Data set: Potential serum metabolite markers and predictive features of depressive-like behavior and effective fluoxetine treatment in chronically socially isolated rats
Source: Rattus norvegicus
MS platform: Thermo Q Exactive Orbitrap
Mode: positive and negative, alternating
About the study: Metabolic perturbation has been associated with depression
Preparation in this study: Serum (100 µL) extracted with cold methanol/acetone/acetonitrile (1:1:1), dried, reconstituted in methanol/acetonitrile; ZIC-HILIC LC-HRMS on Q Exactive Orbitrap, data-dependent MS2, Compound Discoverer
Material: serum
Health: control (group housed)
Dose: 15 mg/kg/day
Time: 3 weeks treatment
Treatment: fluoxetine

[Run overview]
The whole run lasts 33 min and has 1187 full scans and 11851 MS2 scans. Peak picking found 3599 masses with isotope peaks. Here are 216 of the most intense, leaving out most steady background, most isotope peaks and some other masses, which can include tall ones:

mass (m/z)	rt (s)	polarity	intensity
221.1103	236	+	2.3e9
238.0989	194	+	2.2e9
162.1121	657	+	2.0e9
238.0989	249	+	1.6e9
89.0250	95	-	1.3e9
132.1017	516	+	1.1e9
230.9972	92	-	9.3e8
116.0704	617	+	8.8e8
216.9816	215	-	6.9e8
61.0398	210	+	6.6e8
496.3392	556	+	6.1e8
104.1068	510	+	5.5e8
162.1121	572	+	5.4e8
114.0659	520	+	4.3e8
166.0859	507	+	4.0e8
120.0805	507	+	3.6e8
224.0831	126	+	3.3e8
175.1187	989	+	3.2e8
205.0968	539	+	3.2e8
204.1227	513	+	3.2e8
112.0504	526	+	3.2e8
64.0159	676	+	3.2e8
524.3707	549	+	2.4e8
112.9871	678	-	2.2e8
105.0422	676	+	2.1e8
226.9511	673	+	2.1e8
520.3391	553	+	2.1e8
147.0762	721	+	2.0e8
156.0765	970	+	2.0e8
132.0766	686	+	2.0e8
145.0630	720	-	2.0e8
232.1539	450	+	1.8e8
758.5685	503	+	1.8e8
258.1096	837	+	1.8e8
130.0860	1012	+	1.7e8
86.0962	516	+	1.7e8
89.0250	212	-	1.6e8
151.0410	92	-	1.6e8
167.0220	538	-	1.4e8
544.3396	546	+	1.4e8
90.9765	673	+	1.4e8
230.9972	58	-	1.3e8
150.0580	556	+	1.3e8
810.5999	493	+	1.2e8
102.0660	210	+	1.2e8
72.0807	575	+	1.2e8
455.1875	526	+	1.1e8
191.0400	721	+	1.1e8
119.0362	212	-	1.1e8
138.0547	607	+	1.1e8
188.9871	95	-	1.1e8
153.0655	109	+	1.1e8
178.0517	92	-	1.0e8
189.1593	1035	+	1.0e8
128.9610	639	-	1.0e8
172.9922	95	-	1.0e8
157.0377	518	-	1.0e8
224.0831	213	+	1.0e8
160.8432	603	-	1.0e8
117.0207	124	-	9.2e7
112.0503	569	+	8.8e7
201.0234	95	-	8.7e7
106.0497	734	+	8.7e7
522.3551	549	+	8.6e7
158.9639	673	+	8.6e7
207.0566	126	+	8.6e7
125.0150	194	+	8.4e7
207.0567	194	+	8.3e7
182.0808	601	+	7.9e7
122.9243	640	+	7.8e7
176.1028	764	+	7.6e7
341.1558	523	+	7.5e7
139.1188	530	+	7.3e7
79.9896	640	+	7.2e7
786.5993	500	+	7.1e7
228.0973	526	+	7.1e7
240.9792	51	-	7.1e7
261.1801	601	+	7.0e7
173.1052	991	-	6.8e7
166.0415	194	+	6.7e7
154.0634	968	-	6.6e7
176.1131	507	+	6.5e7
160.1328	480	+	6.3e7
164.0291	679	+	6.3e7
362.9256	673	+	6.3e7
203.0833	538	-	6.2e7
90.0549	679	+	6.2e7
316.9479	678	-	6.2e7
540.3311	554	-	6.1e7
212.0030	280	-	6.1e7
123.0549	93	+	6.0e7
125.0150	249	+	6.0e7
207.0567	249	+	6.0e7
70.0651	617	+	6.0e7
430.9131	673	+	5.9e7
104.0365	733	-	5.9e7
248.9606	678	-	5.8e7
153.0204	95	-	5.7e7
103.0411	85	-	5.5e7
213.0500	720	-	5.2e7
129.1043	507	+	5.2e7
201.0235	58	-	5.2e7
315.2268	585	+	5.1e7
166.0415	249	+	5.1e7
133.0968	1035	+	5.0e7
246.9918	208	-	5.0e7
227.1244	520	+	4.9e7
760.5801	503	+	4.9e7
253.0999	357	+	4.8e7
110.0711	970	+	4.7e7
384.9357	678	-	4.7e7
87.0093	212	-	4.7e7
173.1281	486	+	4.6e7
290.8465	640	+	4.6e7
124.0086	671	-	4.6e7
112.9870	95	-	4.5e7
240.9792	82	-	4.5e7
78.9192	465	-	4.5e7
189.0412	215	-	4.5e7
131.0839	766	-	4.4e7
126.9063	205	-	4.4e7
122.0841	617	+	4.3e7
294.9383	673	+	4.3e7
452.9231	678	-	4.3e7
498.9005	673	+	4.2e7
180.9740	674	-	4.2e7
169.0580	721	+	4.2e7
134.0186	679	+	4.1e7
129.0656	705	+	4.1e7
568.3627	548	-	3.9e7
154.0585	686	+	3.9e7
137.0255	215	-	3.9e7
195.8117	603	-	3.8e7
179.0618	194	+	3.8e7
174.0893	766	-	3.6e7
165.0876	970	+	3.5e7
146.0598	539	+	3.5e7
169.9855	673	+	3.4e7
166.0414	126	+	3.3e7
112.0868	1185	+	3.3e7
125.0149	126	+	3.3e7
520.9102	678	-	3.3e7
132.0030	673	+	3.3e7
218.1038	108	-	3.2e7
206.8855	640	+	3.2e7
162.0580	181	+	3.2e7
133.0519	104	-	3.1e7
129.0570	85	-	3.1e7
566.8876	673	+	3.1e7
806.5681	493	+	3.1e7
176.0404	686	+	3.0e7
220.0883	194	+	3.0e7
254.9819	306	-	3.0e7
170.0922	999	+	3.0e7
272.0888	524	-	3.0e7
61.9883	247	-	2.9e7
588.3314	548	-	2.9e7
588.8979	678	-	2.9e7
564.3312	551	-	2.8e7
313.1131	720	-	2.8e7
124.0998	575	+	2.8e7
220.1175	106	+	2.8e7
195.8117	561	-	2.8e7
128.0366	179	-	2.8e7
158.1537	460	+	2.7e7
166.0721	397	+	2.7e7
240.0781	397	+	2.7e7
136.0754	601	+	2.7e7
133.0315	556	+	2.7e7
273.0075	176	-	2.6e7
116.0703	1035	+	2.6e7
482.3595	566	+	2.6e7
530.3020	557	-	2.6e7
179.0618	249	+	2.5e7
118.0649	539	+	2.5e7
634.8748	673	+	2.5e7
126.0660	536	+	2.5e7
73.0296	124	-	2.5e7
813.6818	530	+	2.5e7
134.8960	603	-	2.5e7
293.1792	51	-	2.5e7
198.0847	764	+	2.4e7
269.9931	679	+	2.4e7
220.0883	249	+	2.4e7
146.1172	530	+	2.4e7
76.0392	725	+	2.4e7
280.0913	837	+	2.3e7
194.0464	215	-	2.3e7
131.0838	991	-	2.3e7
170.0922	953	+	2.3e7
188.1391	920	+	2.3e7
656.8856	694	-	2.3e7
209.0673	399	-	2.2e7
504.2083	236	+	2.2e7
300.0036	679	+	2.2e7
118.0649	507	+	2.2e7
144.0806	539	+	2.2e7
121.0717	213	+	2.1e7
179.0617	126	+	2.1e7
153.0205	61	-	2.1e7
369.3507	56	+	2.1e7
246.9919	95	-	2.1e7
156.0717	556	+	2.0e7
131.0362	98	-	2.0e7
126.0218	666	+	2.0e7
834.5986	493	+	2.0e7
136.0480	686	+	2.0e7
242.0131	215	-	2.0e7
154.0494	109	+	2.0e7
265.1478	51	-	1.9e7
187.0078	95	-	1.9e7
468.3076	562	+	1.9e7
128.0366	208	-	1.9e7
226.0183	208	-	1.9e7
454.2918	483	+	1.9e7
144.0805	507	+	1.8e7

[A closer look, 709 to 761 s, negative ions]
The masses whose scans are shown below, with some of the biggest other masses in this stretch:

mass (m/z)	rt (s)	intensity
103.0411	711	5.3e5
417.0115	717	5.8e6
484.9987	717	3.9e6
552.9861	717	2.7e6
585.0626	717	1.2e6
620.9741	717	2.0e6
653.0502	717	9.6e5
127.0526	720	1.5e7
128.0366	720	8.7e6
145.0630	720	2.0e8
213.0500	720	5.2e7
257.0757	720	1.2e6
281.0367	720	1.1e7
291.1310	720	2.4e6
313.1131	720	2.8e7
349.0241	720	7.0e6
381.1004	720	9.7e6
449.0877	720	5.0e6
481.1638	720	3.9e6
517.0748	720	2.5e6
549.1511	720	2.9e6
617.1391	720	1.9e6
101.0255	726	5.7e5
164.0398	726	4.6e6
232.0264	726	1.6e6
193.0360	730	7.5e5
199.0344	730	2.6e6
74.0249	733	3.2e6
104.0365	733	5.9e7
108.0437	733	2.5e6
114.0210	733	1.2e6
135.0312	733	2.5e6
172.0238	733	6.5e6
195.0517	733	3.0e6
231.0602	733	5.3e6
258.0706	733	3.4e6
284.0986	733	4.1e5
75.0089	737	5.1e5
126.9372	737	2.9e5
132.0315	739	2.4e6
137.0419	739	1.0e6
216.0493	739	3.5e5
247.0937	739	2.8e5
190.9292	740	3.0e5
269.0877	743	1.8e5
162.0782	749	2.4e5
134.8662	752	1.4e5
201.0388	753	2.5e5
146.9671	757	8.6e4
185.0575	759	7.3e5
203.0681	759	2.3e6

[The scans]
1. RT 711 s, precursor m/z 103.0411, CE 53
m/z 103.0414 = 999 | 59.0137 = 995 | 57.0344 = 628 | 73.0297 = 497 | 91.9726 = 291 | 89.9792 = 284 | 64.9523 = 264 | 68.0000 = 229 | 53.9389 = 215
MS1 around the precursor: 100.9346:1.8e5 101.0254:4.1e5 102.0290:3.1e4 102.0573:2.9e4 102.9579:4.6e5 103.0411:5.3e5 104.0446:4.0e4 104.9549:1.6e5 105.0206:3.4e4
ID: No confident match or formula.

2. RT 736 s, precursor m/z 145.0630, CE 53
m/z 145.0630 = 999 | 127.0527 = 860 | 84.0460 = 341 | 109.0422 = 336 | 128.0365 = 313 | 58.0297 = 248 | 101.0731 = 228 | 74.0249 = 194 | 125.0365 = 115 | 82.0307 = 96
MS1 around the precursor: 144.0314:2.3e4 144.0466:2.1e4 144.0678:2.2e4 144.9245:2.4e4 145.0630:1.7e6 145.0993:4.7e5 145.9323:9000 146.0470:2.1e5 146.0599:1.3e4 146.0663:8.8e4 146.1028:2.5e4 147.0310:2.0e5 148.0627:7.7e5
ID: C5H9N2O3-; most likely C5H10N2O3 as [M-H]-. No structure assigned. Estimated probability 0.91.
Chance of each structure for C5H10N2O3 [M-H]-: Glutamine, NC(=O)CCC(N)C(=O)O (0.16) | Ala-gly, CC(N)C(=O)NCC(=O)O (0.05) | other (0.79)
Peaks: 58.0297 C2H4NO- loss of C3H5NO2 | 74.0249 C2H4NO2- loss of C3H5NO | 82.0307 C4H4NO- loss of CH5NO2 | 84.0460 C4H6NO- loss of CH3NO2 | 101.0731 C4H9N2O- loss of CO2 | 127.0527 C5H7N2O2- loss of H2O | 128.0365 C5H6NO3- loss of NH3 | 145.0630 precursor

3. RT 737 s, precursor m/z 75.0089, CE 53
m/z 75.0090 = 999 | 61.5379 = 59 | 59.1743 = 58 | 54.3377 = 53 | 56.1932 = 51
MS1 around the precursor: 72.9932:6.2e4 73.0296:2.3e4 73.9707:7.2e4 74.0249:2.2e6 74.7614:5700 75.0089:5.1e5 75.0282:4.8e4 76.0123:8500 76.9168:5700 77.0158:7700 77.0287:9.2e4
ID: Composition C2H3O3-; not identified further. This scan alone may not settle the call.

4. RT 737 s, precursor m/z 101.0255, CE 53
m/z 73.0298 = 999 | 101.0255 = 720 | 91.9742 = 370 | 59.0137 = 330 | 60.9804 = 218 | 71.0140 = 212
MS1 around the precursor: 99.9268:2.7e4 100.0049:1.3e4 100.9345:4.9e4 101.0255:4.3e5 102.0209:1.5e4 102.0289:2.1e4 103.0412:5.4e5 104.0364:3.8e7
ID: Precursor loses CO to 73.0298.

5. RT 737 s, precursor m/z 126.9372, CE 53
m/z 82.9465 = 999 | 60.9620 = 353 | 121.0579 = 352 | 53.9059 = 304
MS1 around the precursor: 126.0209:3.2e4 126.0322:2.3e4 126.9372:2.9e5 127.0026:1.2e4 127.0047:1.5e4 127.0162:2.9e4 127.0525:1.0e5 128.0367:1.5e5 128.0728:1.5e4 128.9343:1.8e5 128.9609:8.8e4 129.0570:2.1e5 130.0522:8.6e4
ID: Likely inorganic or metal-containing ion. Estimated probability 0.65.

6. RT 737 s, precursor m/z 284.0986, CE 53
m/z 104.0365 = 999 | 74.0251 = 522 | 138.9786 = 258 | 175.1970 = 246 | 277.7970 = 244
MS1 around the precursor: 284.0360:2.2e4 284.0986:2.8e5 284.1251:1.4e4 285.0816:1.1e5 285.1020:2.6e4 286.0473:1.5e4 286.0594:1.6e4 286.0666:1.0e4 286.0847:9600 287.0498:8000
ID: C9H18NO9-; most likely C9H19NO9 as [M-H]-. No structure assigned. This scan alone may not settle the call. Estimated probability 0.78.
Chance of each structure: NC(CO)C(=O)OC(O)C(O)C(O)C(O)C(O)CO as [M-H]- (in silico) (0.11) | NC(CO)C(=O)OCC(O)C(O)C(O)CO as [M+HCOO]- (0.05) | other (0.84)
Peaks: 74.0251 C2H4NO2- | 104.0365 C3H6NO3- loss of C6H12O6

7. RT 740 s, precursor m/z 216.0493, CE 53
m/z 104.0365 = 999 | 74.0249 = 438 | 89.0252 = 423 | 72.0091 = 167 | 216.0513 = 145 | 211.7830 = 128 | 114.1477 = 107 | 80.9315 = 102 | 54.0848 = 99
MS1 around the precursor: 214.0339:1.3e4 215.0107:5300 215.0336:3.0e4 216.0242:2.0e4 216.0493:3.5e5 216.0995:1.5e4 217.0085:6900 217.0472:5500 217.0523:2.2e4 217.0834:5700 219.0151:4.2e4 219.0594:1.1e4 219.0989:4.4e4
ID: Not annotated.

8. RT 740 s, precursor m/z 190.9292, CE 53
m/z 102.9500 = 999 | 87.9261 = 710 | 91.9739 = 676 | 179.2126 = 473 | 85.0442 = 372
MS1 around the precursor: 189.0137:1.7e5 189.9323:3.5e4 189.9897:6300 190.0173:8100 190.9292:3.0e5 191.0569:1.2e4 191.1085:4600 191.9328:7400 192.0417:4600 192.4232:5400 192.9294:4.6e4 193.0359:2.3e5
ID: Likely inorganic or metal-containing ion. Estimated probability 0.65.

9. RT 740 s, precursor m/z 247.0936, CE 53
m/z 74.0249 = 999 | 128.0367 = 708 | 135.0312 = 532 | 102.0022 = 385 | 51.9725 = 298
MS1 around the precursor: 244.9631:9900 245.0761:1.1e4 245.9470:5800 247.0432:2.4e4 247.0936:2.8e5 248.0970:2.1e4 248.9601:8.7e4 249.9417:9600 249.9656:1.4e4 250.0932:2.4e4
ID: [M-H]- of C9H16N2O6; best candidate, uncertain: gamma-glutamylthreonine, CC(O)C(NC(=O)CCC(N)C(=O)O)C(=O)O. Estimated probability 0.55.
Chance of each structure for C9H16N2O6 [M-H]-: gamma-glutamylthreonine, CC(O)C(NC(=O)CCC(N)C(=O)O)C(=O)O (0.55) | 2-[(4-amino-3-hydroxybutanoyl)amino]pentanedioic acid, NCC(O)CC(=O)NC(CCC(=O)O)C(=O)O (0.03) | Glu-Thr, CC(O)C(NC(=O)C(N)CCC(=O)O)C(=O)O (0.03) | other (0.39)
Peaks: 74.0249 C2H4NO2- loss of C7H11NO4 | 135.0312 C4H7O5- loss of C5H8N2O

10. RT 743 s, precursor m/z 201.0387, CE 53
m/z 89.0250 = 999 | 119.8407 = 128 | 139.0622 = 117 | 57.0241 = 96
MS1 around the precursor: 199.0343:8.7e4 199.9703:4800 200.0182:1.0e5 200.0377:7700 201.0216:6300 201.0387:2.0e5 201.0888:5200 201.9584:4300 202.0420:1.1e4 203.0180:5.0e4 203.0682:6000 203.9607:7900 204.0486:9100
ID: Ion formula probably C7H6N4NaO2-. This ion alone may not settle the call. Estimated probability 0.75.

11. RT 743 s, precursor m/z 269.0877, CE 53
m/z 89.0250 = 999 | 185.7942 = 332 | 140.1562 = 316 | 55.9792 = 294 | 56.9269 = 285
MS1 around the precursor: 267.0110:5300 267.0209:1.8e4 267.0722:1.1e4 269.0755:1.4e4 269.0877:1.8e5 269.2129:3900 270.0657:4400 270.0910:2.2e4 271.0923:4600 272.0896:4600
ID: Ion formula probably C9H17O9-. This scan alone may not settle the call. Much of the strong signal is not assigned to this ion.

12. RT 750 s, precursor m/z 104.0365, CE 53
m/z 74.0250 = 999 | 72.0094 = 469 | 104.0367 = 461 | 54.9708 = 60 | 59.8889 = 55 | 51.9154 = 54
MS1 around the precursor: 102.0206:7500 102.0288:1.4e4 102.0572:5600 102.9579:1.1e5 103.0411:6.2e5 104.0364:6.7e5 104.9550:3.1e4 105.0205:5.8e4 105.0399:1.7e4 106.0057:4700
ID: No confident match or formula.

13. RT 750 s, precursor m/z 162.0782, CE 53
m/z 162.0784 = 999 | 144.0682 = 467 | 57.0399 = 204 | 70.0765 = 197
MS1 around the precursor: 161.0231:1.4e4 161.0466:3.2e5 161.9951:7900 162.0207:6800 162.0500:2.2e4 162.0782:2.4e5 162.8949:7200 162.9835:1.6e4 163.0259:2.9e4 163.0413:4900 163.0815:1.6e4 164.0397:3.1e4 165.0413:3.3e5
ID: Ion formula probably C7H8N5-.

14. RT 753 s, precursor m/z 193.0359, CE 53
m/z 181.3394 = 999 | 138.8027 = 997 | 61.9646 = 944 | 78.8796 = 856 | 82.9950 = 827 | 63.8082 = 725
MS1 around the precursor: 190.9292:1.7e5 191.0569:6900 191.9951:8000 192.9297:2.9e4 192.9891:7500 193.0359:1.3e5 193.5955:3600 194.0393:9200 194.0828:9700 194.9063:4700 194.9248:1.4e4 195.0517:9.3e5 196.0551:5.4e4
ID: Ion formula probably C6H9O7-. This ion alone may not settle the call. Much of the strong signal is not assigned to this ion.

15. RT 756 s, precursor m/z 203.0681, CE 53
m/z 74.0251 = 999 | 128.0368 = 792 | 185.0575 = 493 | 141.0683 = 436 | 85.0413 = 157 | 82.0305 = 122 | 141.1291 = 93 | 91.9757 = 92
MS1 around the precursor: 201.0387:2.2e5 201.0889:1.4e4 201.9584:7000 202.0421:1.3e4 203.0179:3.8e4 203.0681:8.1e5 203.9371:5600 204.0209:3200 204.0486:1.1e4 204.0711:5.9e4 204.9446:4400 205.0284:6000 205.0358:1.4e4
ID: Precursor loses H2O to 185.0575, C2H5NO2 to 128.0368, C5H7NO3 to 74.0251.

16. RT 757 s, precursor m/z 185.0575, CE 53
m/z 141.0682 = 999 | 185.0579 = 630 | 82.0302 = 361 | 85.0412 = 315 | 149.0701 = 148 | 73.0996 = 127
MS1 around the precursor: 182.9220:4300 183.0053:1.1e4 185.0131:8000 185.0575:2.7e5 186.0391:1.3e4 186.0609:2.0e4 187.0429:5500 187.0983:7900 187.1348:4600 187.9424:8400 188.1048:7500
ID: C7H9N2O4-; most likely C7H10N2O4 as [M-H]-. No structure assigned. Estimated probability 0.88.
Chance of each structure for C7H10N2O4 [M-H]-: aspartyl-alanyl-diketopiperazine, CC1NC(=O)C(CC(=O)O)NC1=O (0.07) | O=C(O)CCC1NC(=O)CNC1=O (0.03) | other (0.90)
Peaks: 82.0302 C4H4NO- loss of C3H5NO3 | 85.0412 C3H5N2O- loss of C4H4O3 | 141.0682 C6H9N2O2- loss of CO2 | 185.0579 precursor

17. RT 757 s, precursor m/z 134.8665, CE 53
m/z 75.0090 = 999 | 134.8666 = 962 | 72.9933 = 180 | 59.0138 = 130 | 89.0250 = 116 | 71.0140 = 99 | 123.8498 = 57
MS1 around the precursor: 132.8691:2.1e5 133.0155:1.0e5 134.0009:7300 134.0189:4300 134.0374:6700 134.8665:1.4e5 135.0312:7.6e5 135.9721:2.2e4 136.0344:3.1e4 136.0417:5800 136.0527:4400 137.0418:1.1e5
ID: Unknown. The spectrum may be mixed.

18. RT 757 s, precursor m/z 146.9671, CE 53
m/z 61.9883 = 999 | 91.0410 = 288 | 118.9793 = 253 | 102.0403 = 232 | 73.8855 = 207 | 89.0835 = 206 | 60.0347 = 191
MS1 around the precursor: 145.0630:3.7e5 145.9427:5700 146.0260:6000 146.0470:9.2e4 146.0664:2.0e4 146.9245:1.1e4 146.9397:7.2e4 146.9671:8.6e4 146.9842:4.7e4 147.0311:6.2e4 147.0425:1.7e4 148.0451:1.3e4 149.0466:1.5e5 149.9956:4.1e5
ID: Likely inorganic or metal-containing ion. This scan alone may not settle the call. Estimated probability 0.78. The spectrum may be mixed.

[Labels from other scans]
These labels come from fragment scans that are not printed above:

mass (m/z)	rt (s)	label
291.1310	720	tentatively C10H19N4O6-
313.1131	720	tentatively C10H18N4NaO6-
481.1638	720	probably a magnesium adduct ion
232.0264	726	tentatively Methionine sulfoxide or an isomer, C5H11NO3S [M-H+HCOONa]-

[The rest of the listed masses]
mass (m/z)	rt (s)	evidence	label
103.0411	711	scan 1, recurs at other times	unknown (perhaps background, or a peak's tail)
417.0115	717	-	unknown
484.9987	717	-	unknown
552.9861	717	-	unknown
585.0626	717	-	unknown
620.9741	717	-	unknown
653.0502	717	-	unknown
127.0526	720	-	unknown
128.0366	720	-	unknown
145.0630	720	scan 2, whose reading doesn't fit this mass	unknown
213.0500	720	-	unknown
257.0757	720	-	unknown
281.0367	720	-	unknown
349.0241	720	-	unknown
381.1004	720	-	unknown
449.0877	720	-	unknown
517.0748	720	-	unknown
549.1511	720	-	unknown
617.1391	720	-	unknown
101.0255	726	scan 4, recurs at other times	unknown (perhaps background, or a peak's tail)
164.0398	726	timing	probably [M-H]- of the molecule that gives 232.0264 (tentatively Methionine sulfoxide or an isomer)
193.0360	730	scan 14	tentatively C6H9O7- (the spectrum may be mixed)
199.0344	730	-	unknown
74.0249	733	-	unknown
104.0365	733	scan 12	unknown
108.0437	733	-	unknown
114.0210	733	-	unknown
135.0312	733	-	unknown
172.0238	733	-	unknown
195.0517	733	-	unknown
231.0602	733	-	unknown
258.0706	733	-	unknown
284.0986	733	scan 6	probably C9H19NO9 [M-H]-
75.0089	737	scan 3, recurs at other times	probably C2H3O3- (perhaps background, or a peak's tail)
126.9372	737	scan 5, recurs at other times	probably an inorganic or metal-containing ion (perhaps background, or a peak's tail)
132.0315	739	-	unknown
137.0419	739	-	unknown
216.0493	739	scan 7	unknown
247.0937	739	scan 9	tentatively gamma-glutamylthreonine, C9H16N2O6 [M-H]-
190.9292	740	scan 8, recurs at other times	probably an inorganic or metal-containing ion (perhaps background, or a peak's tail)
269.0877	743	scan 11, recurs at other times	tentatively C9H17O9- (the spectrum may be mixed) (perhaps background, or a peak's tail)
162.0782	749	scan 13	tentatively C7H8N5-
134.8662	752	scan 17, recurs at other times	unknown (perhaps background, or a peak's tail)
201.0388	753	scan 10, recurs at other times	tentatively C7H6N4NaO2- (perhaps background, or a peak's tail)
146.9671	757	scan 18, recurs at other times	probably an inorganic or metal-containing ion (perhaps background, or a peak's tail)
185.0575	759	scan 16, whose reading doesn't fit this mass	unknown
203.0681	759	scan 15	unknown

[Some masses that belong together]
- At 726 s, 2 masses probably come from one molecule, tentatively Methionine sulfoxide or an isomer (C5H11NO3S): 232.0264 [M-H+HCOONa]- and 164.0398 [M-H]-.